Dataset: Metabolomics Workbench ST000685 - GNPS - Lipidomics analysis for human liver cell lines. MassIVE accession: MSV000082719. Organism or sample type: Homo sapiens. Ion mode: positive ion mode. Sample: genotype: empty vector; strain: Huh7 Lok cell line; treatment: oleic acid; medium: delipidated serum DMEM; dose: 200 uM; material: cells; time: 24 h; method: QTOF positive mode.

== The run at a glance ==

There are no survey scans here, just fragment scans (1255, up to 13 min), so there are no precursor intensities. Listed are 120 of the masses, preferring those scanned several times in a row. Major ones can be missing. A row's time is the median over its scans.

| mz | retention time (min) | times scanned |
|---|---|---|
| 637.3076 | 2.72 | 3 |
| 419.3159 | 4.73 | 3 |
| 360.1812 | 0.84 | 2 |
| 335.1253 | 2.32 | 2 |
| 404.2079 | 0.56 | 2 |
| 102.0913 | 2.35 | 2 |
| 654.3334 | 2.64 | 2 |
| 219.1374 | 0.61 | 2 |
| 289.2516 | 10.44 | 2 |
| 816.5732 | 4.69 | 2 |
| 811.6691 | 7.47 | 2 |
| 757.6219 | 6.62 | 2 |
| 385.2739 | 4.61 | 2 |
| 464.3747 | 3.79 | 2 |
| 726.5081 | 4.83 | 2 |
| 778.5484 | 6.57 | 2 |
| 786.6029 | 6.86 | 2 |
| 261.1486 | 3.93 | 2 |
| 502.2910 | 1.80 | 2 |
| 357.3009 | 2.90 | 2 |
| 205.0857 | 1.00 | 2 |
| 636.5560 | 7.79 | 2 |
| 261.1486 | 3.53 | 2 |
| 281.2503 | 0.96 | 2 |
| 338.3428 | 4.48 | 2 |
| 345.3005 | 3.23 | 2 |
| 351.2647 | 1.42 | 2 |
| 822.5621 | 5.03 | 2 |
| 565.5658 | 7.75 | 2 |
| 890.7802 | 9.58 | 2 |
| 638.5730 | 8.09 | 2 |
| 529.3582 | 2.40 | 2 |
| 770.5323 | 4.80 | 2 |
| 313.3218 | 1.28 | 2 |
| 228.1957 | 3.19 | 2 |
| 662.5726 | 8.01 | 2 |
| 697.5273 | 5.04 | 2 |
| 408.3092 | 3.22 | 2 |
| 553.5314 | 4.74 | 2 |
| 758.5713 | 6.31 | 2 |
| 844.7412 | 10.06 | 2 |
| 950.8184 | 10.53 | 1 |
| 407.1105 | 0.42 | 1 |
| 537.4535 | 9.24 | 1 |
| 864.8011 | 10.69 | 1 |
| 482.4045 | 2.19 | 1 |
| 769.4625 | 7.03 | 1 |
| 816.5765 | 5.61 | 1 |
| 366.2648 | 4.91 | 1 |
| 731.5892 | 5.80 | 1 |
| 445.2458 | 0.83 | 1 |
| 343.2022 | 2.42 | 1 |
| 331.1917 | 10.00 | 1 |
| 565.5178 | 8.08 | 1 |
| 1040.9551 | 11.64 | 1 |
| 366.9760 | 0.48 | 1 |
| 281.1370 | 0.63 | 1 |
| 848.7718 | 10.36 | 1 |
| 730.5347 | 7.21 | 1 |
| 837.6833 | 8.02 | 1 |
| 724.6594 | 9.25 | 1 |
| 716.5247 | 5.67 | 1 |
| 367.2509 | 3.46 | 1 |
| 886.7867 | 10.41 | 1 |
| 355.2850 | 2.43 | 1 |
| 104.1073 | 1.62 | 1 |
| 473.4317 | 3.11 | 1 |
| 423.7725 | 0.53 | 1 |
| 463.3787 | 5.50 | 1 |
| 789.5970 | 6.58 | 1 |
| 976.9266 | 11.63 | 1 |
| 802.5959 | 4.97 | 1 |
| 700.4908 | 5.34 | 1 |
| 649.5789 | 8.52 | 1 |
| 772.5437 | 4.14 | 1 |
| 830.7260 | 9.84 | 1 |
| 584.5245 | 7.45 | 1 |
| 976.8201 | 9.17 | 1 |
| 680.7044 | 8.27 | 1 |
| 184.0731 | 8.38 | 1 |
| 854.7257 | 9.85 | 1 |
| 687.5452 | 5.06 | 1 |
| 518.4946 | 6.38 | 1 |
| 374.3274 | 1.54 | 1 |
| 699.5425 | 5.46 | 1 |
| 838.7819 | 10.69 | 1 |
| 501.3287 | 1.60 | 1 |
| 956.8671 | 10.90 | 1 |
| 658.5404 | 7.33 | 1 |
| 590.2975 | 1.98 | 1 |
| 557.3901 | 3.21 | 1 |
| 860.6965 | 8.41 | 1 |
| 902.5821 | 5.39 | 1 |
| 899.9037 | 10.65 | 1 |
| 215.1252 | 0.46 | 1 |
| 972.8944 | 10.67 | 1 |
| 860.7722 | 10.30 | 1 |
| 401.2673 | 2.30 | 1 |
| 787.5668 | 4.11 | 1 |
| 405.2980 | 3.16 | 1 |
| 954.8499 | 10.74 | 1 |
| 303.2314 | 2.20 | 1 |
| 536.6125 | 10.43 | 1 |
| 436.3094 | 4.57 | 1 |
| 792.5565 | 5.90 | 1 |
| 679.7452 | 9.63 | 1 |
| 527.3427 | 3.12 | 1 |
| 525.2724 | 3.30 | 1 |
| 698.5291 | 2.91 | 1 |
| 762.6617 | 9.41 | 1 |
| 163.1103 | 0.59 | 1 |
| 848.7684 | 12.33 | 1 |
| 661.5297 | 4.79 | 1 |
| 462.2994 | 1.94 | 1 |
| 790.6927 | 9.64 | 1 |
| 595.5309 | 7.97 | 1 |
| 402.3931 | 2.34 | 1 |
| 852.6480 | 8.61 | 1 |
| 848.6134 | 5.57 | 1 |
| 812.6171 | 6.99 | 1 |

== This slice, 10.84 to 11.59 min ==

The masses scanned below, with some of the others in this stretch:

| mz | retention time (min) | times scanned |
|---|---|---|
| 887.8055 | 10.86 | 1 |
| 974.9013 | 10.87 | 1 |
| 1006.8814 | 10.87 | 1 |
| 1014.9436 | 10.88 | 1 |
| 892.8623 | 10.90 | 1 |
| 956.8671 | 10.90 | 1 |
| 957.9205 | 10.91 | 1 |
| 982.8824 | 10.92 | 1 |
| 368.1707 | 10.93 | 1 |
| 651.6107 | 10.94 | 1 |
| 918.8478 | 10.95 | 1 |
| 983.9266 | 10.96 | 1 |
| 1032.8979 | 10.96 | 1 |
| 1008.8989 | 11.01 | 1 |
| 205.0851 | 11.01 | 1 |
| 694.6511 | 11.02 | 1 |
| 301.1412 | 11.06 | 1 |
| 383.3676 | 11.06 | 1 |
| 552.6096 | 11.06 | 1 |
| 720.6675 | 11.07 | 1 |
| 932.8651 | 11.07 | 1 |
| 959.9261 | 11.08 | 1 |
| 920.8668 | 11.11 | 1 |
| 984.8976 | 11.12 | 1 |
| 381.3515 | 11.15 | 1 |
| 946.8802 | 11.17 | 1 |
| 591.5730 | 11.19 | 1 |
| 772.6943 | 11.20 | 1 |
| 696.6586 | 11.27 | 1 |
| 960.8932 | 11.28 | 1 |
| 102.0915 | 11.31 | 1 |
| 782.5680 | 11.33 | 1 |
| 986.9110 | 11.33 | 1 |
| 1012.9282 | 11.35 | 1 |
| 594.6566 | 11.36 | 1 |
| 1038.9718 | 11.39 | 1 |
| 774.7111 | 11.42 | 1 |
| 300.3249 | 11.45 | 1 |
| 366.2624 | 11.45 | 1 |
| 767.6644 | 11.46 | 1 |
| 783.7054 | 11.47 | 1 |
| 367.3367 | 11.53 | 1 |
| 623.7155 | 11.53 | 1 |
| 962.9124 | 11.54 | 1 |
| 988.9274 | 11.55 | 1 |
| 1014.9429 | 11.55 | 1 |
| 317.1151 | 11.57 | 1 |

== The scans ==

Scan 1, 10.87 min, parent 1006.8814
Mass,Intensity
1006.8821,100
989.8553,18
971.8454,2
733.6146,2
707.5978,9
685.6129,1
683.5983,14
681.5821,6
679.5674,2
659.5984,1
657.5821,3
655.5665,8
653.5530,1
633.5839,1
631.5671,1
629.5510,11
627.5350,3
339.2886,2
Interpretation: [M+NH4]+ of TG 62:7, C65H112O6 (rule-based lipid annotation).
Assigned peaks:
  m/z 339.2886 C21H39O3+
  m/z 627.5350 C41H71O4+
  m/z 629.5510 C41H73O4+
  m/z 631.5671 C41H75O4+
  m/z 653.5530 C43H73O4+
  m/z 655.5665 C43H75O4+
  m/z 657.5821 C43H77O4+
  m/z 659.5984 C43H79O4+
  m/z 679.5674 C45H75O4+
  m/z 681.5821 C45H77O4+
  m/z 683.5983 C45H79O4+
  m/z 685.6129 C45H81O4+
  m/z 707.5978 C47H79O4+
  m/z 733.6146 C49H81O4+
  m/z 971.8454 C65H111O5+ (loss of H2O + NH3)
  m/z 989.8553 C65H113O6+ (loss of NH3)
  m/z 1006.8821 C65H116NO6+ precursor

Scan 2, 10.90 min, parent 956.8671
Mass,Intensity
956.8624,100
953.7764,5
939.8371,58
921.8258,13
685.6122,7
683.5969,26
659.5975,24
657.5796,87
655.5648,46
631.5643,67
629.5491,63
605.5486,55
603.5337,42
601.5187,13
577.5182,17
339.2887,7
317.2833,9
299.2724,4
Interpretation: Level 3: TG 58:4 | C61H110O6 | [M+NH4]+.
Assigned peaks:
  m/z 299.2724 C22H35+
  m/z 317.2833 C22H37O+
  m/z 339.2887 C21H39O3+
  m/z 577.5182 C37H69O4+
  m/z 601.5187 C39H69O4+
  m/z 603.5337 C39H71O4+
  m/z 605.5486 C39H73O4+
  m/z 629.5491 C41H73O4+
  m/z 631.5643 C41H75O4+
  m/z 655.5648 C43H75O4+
  m/z 657.5796 C43H77O4+
  m/z 659.5975 C43H79O4+
  m/z 683.5969 C45H79O4+
  m/z 685.6122 C45H81O4+
  m/z 921.8258 C61H109O5+ (loss of H2O + NH3)
  m/z 939.8371 C61H111O6+ (loss of NH3)
  m/z 956.8624 C61H114NO6+ precursor

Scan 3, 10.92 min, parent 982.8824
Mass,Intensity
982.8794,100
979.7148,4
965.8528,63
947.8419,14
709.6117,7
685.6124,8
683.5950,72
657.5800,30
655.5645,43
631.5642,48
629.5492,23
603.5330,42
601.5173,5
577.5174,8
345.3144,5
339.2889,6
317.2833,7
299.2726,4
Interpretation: Level 3: TG 60:5 | C63H112O6 | [M+NH4]+.
Assigned peaks:
  m/z 299.2726 C22H35+
  m/z 317.2833 C22H37O+
  m/z 339.2889 C21H39O3+
  m/z 345.3144 C24H41O+
  m/z 577.5174 C37H69O4+
  m/z 601.5173 C39H69O4+
  m/z 603.5330 C39H71O4+
  m/z 629.5492 C41H73O4+
  m/z 631.5642 C41H75O4+
  m/z 655.5645 C43H75O4+
  m/z 657.5800 C43H77O4+
  m/z 683.5950 C45H79O4+
  m/z 685.6124 C45H81O4+
  m/z 709.6117 C47H81O4+
  m/z 947.8419 C63H111O5+ (loss of H2O + NH3)
  m/z 965.8528 C63H113O6+ (loss of NH3)
  m/z 982.8794 C63H116NO6+ precursor

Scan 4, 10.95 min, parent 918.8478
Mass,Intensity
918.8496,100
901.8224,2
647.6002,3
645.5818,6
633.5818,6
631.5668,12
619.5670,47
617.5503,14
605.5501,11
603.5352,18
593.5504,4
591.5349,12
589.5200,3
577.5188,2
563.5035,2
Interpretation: Level 3: TG 55:2 | C58H108O6 | [M+NH4]+.
Assigned peaks:
  m/z 577.5188 C37H69O4+
  m/z 589.5200 C38H69O4+
  m/z 591.5349 C38H71O4+
  m/z 593.5504 C38H73O4+
  m/z 603.5352 C39H71O4+
  m/z 605.5501 C39H73O4+
  m/z 617.5503 C40H73O4+
  m/z 619.5670 C40H75O4+
  m/z 631.5668 C41H75O4+
  m/z 633.5818 C41H77O4+
  m/z 645.5818 C42H77O4+
  m/z 647.6002 C42H79O4+
  m/z 901.8224 C58H109O6+ (loss of NH3)
  m/z 918.8496 C58H112NO6+ precursor

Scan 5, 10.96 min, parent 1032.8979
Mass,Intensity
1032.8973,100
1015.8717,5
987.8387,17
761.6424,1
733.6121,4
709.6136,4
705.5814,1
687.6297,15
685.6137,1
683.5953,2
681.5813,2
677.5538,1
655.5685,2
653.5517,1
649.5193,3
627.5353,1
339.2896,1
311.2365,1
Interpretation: Best ion formula, uncertain: C67H118NO6+.
Assigned peaks:
  m/z 311.2365 C22H31O+
  m/z 339.2896 C21H39O3+
  m/z 627.5353 C41H71O4+
  m/z 649.5193 C43H69O4+
  m/z 653.5517 C43H73O4+
  m/z 677.5538 C45H73O4+
  m/z 681.5813 C45H77O4+
  m/z 683.5953 C45H79O4+
  m/z 685.6137 C45H81O4+
  m/z 687.6297 C45H83O4+
  m/z 705.5814 C47H77O4+
  m/z 709.6136 C47H81O4+
  m/z 733.6121 C49H81O4+
  m/z 761.6424 C51H85O4+
  m/z 987.8387 C65H111O6+ (loss of C2H7N)
  m/z 1015.8717 C67H115O6+ (loss of NH3)
  m/z 1032.8973 C67H118NO6+ precursor

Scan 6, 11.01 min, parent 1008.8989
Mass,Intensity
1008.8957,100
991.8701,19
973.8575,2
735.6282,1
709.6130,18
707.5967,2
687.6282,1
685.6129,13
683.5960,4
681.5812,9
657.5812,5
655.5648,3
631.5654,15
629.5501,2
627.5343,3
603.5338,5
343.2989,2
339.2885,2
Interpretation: Level 3: TG 62:6 | C65H114O6 | [M+NH4]+.
Assigned peaks:
  m/z 339.2885 C21H39O3+
  m/z 343.2989 C24H39O+
  m/z 603.5338 C39H71O4+
  m/z 627.5343 C41H71O4+
  m/z 629.5501 C41H73O4+
  m/z 631.5654 C41H75O4+
  m/z 655.5648 C43H75O4+
  m/z 657.5812 C43H77O4+
  m/z 681.5812 C45H77O4+
  m/z 683.5960 C45H79O4+
  m/z 685.6129 C45H81O4+
  m/z 687.6282 C45H83O4+
  m/z 707.5967 C47H79O4+
  m/z 709.6130 C47H81O4+
  m/z 735.6282 C49H83O4+
  m/z 973.8575 C65H113O5+ (loss of H2O + NH3)
  m/z 991.8701 C65H115O6+ (loss of NH3)
  m/z 1008.8957 C65H118NO6+ precursor

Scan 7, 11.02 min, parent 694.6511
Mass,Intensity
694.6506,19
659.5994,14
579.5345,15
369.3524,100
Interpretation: [M+NH4]+ of CE 20:2, C47H80O2 (rule-based lipid annotation).
Assigned peaks:
  m/z 369.3524 C27H45+
  m/z 579.5345 C40H69NO+•
  m/z 694.6506 C47H84NO2+ precursor

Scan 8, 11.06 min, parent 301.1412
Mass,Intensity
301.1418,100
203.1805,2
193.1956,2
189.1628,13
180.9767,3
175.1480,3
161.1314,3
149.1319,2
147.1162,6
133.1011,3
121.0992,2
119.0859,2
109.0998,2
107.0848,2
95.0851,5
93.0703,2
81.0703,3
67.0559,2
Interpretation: Fragments with one fitting formula: 149.1319 C11H17+, 147.1162 C11H15+, 133.1011 C10H13+, 119.0859 C9H11+, 107.0848 C8H11+, 95.0851 C7H11+, 93.0703 C7H9+, 81.0703 C6H9+.

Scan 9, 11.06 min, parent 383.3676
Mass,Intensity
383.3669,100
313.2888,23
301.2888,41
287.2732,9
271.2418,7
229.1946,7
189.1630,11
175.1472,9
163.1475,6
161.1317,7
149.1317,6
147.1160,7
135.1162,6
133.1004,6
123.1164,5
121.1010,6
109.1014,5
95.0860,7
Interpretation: Ion formula C28H47+; adduct and structure open. Confidence 0.95.
Assigned peaks:
  m/z 95.0860 C7H11+
  m/z 109.1014 C8H13+
  m/z 121.1010 C9H13+
  m/z 123.1164 C9H15+
  m/z 133.1004 C10H13+
  m/z 135.1162 C10H15+
  m/z 147.1160 C11H15+
  m/z 149.1317 C11H17+
  m/z 161.1317 C12H17+
  m/z 163.1475 C12H19+
  m/z 175.1472 C13H19+
  m/z 189.1630 C14H21+ (loss of C14H26)
  m/z 229.1946 C17H25+ (loss of C11H22)
  m/z 271.2418 C20H31+ (loss of C8H16)
  m/z 287.2732 C21H35+ (loss of C7H12)
  m/z 301.2888 C22H37+ (loss of C6H10)
  m/z 313.2888 C23H37+ (loss of C5H10)
  m/z 383.3669 C28H47+ precursor

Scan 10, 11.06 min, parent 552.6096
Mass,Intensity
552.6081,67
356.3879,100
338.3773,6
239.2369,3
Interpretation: C37H78NO+; most likely C37H78NO as [M]+. No structure assigned. Confidence 0.70.
Assigned peaks:
  m/z 338.3773 C23H48N+
  m/z 356.3879 C23H50NO+ (loss of C14H28)
  m/z 552.6081 C37H78NO+ precursor

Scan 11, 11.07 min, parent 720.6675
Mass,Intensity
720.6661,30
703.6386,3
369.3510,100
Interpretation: CE 22:3, C49H82O2, [M+NH4]+; cholesteryl ester by its class-specific fragments.
Assigned peaks:
  m/z 369.3510 C27H45+
  m/z 720.6661 C49H86NO2+ precursor

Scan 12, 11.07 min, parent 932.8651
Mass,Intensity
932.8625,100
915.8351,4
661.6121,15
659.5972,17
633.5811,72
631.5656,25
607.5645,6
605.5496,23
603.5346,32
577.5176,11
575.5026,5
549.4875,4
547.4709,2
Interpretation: triacylglycerol; TG 56:2; C59H110O6; [M+NH4]+.
Assigned peaks:
  m/z 549.4875 C35H65O4+
  m/z 575.5026 C37H67O4+
  m/z 577.5176 C37H69O4+
  m/z 603.5346 C39H71O4+
  m/z 605.5496 C39H73O4+
  m/z 607.5645 C39H75O4+
  m/z 631.5656 C41H75O4+
  m/z 633.5811 C41H77O4+
  m/z 659.5972 C43H79O4+
  m/z 661.6121 C43H81O4+
  m/z 915.8351 C59H111O6+ (loss of NH3)
  m/z 932.8625 C59H114NO6+ precursor

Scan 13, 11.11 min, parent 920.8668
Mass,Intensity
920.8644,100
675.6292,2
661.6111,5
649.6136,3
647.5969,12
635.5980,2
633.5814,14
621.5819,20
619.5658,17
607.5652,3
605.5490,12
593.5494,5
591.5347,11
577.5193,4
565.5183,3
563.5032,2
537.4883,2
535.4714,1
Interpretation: triacylglycerol; TG 55:1; C58H110O6; [M+NH4]+.
Assigned peaks:
  m/z 535.4714 C34H63O4+
  m/z 537.4883 C34H65O4+
  m/z 563.5032 C36H67O4+
  m/z 565.5183 C36H69O4+
  m/z 577.5193 C37H69O4+
  m/z 591.5347 C38H71O4+
  m/z 593.5494 C38H73O4+
  m/z 605.5490 C39H73O4+
  m/z 607.5652 C39H75O4+
  m/z 619.5658 C40H75O4+
  m/z 621.5819 C40H77O4+
  m/z 633.5814 C41H77O4+
  m/z 635.5980 C41H79O4+
  m/z 647.5969 C42H79O4+
  m/z 649.6136 C42H81O4+
  m/z 661.6111 C43H81O4+
  m/z 675.6292 C44H83O4+
  m/z 920.8644 C58H114NO6+ precursor

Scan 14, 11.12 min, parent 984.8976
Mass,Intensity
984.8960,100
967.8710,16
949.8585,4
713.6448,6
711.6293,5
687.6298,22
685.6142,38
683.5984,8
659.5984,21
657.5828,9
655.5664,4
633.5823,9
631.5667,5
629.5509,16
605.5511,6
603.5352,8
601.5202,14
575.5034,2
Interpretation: Lipid: TG 60:4 (C63H114O6, [M+NH4]+).
Assigned peaks:
  m/z 575.5034 C37H67O4+
  m/z 601.5202 C39H69O4+
  m/z 603.5352 C39H71O4+
  m/z 605.5511 C39H73O4+
  m/z 629.5509 C41H73O4+
  m/z 631.5667 C41H75O4+
  m/z 633.5823 C41H77O4+
  m/z 655.5664 C43H75O4+
  m/z 657.5828 C43H77O4+
  m/z 659.5984 C43H79O4+
  m/z 683.5984 C45H79O4+
  m/z 685.6142 C45H81O4+
  m/z 687.6298 C45H83O4+
  m/z 711.6293 C47H83O4+
  m/z 713.6448 C47H85O4+
  m/z 949.8585 C63H113O5+ (loss of H2O + NH3)
  m/z 967.8710 C63H115O6+ (loss of NH3)
  m/z 984.8960 C63H118NO6+ precursor

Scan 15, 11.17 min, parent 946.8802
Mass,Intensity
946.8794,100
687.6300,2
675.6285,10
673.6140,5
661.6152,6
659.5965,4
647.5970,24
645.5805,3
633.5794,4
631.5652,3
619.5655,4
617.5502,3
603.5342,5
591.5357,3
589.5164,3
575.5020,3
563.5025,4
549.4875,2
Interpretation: Lipid: TG 57:2 (C60H112O6, [M+NH4]+).
Assigned peaks:
  m/z 549.4875 C35H65O4+
  m/z 563.5025 C36H67O4+
  m/z 575.5020 C37H67O4+
  m/z 589.5164 C38H69O4+
  m/z 591.5357 C38H71O4+
  m/z 603.5342 C39H71O4+
  m/z 617.5502 C40H73O4+
  m/z 619.5655 C40H75O4+
  m/z 631.5652 C41H75O4+
  m/z 633.5794 C41H77O4+
  m/z 645.5805 C42H77O4+
  m/z 647.5970 C42H79O4+
  m/z 659.5965 C43H79O4+
  m/z 661.6152 C43H81O4+
  m/z 673.6140 C44H81O4+
  m/z 675.6285 C44H83O4+
  m/z 687.6300 C45H83O4+
  m/z 946.8794 C60H116NO6+ precursor

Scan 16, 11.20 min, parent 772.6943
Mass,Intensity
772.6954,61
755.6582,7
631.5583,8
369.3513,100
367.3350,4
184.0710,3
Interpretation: Likely the lipid CE 26:5 (C53H86O2, [M+NH4]+). Confidence 0.72.
Assigned peaks:
  m/z 367.3350 C27H43+
  m/z 369.3513 C27H45+
  m/z 772.6954 C53H90NO2+ precursor

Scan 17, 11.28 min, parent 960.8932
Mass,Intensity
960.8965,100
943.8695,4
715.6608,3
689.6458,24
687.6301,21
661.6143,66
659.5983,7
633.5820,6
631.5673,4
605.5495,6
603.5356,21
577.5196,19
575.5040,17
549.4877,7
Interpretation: Level 3: TG 58:2 | C61H114O6 | [M+NH4]+.
Assigned peaks:
  m/z 549.4877 C35H65O4+
  m/z 575.5040 C37H67O4+
  m/z 577.5196 C37H69O4+
  m/z 603.5356 C39H71O4+
  m/z 605.5495 C39H73O4+
  m/z 631.5673 C41H75O4+
  m/z 633.5820 C41H77O4+
  m/z 659.5983 C43H79O4+
  m/z 661.6143 C43H81O4+
  m/z 687.6301 C45H83O4+
  m/z 689.6458 C45H85O4+
  m/z 943.8695 C61H115O6+ (loss of NH3)
  m/z 960.8965 C61H118NO6+ precursor

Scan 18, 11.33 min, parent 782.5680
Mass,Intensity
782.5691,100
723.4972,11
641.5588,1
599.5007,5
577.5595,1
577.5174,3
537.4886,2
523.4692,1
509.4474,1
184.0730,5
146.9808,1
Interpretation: Lipid PC 34:1 (C42H82NO8P, [M+Na]+); chains and positions are not fixed. Confidence 0.93.
Assigned peaks:
  m/z 146.9808 C2H5NaO4P+
  m/z 537.4886 C34H65O4+
  m/z 723.4972 C39H73NaO8P+ (loss of C3H9N)
  m/z 782.5691 C42H82NNaO8P+ precursor

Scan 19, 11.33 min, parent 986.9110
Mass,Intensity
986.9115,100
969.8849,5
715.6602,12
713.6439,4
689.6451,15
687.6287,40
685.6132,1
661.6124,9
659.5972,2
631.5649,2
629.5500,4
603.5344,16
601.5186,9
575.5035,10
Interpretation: Lipid: TG 60:3 (C63H116O6, [M+NH4]+).
Assigned peaks:
  m/z 575.5035 C37H67O4+
  m/z 601.5186 C39H69O4+
  m/z 603.5344 C39H71O4+
  m/z 629.5500 C41H73O4+
  m/z 631.5649 C41H75O4+
  m/z 659.5972 C43H79O4+
  m/z 661.6124 C43H81O4+
  m/z 687.6287 C45H83O4+
  m/z 689.6451 C45H85O4+
  m/z 713.6439 C47H85O4+
  m/z 715.6602 C47H87O4+
  m/z 969.8849 C63H117O6+ (loss of NH3)
  m/z 986.9115 C63H120NO6+ precursor

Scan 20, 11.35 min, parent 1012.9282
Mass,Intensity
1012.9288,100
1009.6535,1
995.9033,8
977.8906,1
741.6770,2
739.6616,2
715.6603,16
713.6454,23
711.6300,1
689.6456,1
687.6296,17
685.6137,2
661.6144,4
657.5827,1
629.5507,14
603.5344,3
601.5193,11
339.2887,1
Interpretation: [M+NH4]+ of TG 62:4, C65H118O6 (rule-based lipid annotation).
Assigned peaks:
  m/z 339.2887 C21H39O3+
  m/z 601.5193 C39H69O4+
  m/z 603.5344 C39H71O4+
  m/z 629.5507 C41H73O4+
  m/z 657.5827 C43H77O4+
  m/z 661.6144 C43H81O4+
  m/z 685.6137 C45H81O4+
  m/z 687.6296 C45H83O4+
  m/z 713.6454 C47H85O4+
  m/z 715.6603 C47H87O4+
  m/z 739.6616 C49H87O4+
  m/z 741.6770 C49H89O4+
  m/z 977.8906 C65H117O5+ (loss of H2O + NH3)
  m/z 995.9033 C65H119O6+ (loss of NH3)
  m/z 1012.9288 C65H122NO6+ precursor

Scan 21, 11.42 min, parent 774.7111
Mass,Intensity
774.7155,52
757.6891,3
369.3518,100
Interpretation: Tentatively the lipid CE 26:4 (C53H88O2, [M+NH4]+). Confidence 0.65.
Assigned peaks:
  m/z 369.3518 C27H45+
  m/z 774.7155 C53H92NO2+ precursor

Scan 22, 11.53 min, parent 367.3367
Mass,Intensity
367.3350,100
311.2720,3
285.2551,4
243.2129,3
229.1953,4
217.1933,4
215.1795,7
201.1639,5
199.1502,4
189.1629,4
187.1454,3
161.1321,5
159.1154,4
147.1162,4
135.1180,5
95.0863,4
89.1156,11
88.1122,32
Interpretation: Best ion formula, uncertain: C27H43+.

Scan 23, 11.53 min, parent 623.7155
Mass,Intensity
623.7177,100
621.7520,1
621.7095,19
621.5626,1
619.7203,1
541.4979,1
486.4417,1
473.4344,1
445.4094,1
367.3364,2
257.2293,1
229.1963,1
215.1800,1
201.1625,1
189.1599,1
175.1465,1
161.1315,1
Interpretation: Reads as inorganic or metal-containing ion. Confidence 0.80.

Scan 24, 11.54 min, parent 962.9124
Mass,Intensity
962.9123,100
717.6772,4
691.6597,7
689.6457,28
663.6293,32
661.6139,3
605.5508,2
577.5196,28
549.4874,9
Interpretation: Level 3: TG 58:1 | C61H116O6 | [M+NH4]+.
Assigned peaks:
  m/z 549.4874 C35H65O4+
  m/z 577.5196 C37H69O4+
  m/z 605.5508 C39H73O4+
  m/z 661.6139 C43H81O4+
  m/z 663.6293 C43H83O4+
  m/z 689.6457 C45H85O4+
  m/z 691.6597 C45H87O4+
  m/z 717.6772 C47H89O4+
  m/z 962.9123 C61H120NO6+ precursor

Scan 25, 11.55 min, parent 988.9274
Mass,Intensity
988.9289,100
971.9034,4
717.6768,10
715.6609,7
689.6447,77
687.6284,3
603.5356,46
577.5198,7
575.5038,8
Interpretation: Lipid: TG 60:2 (C63H118O6, [M+NH4]+).
Assigned peaks:
  m/z 575.5038 C37H67O4+
  m/z 577.5198 C37H69O4+
  m/z 603.5356 C39H71O4+
  m/z 689.6447 C45H85O4+
  m/z 715.6609 C47H87O4+
  m/z 717.6768 C47H89O4+
  m/z 971.9034 C63H119O6+ (loss of NH3)
  m/z 988.9289 C63H122NO6+ precursor

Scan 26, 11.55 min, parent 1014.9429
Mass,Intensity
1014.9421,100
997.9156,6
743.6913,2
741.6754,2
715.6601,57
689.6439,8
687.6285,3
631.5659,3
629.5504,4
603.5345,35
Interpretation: [M+NH4]+ of TG 62:3, C65H120O6 (rule-based lipid annotation).
Assigned peaks:
  m/z 603.5345 C39H71O4+
  m/z 629.5504 C41H73O4+
  m/z 631.5659 C41H75O4+
  m/z 687.6285 C45H83O4+
  m/z 689.6439 C45H85O4+
  m/z 715.6601 C47H87O4+
  m/z 997.9156 C65H121O6+ (loss of NH3)
  m/z 1014.9421 C65H124NO6+ precursor

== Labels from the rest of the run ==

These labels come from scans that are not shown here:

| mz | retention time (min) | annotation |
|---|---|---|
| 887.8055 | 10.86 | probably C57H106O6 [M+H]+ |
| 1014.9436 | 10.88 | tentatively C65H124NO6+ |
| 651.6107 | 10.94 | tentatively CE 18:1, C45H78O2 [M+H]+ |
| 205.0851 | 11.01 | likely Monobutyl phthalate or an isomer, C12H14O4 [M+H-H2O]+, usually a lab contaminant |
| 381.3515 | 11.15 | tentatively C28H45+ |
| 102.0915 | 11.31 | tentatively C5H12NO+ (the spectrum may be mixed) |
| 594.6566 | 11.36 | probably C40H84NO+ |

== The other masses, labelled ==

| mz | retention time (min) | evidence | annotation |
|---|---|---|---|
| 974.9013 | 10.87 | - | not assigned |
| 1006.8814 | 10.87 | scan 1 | TG 62:7, C65H112O6 [M+NH4]+ |
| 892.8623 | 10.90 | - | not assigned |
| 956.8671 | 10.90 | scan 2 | TG 58:4, C61H110O6 [M+NH4]+ |
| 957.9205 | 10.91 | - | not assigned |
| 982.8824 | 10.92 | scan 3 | TG 60:5, C63H112O6 [M+NH4]+ |
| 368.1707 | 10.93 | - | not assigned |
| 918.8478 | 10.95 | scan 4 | TG 55:2, C58H108O6 [M+NH4]+ |
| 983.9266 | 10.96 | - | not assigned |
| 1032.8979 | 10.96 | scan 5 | tentatively C67H118NO6+ |
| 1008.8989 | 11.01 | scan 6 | TG 62:6, C65H114O6 [M+NH4]+ |
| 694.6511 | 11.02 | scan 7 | CE 20:2, C47H80O2 [M+NH4]+ |
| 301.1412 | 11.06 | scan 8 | not assigned |
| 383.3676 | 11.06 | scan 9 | C28H47+ |
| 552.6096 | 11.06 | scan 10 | probably C37H78NO [M]+ |
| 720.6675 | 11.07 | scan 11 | CE 22:3, C49H82O2 [M+NH4]+ |
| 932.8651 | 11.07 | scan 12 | TG 56:2, C59H110O6 [M+NH4]+ |
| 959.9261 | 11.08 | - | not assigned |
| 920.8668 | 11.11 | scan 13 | TG 55:1, C58H110O6 [M+NH4]+ |
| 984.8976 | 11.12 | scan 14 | TG 60:4, C63H114O6 [M+NH4]+ |
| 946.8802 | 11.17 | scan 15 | TG 57:2, C60H112O6 [M+NH4]+ |
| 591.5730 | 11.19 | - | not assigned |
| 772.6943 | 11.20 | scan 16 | likely CE 26:5, C53H86O2 [M+NH4]+ |
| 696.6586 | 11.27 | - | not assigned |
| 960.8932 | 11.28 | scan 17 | TG 58:2, C61H114O6 [M+NH4]+ |
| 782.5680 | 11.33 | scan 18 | PC 34:1, C42H82NO8P [M+Na]+ |
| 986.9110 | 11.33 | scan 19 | TG 60:3, C63H116O6 [M+NH4]+ |
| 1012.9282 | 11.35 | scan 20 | TG 62:4, C65H118O6 [M+NH4]+ |
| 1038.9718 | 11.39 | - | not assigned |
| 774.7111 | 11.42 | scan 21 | tentatively CE 26:4, C53H88O2 [M+NH4]+ |
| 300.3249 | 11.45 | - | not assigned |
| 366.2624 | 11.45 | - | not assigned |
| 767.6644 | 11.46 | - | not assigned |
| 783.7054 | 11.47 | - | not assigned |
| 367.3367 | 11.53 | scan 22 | tentatively C27H43+ |
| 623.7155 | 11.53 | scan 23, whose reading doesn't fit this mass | not assigned |
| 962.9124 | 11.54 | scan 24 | TG 58:1, C61H116O6 [M+NH4]+ |
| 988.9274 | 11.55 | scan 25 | TG 60:2, C63H118O6 [M+NH4]+ |
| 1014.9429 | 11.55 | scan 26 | TG 62:3, C65H120O6 [M+NH4]+ |
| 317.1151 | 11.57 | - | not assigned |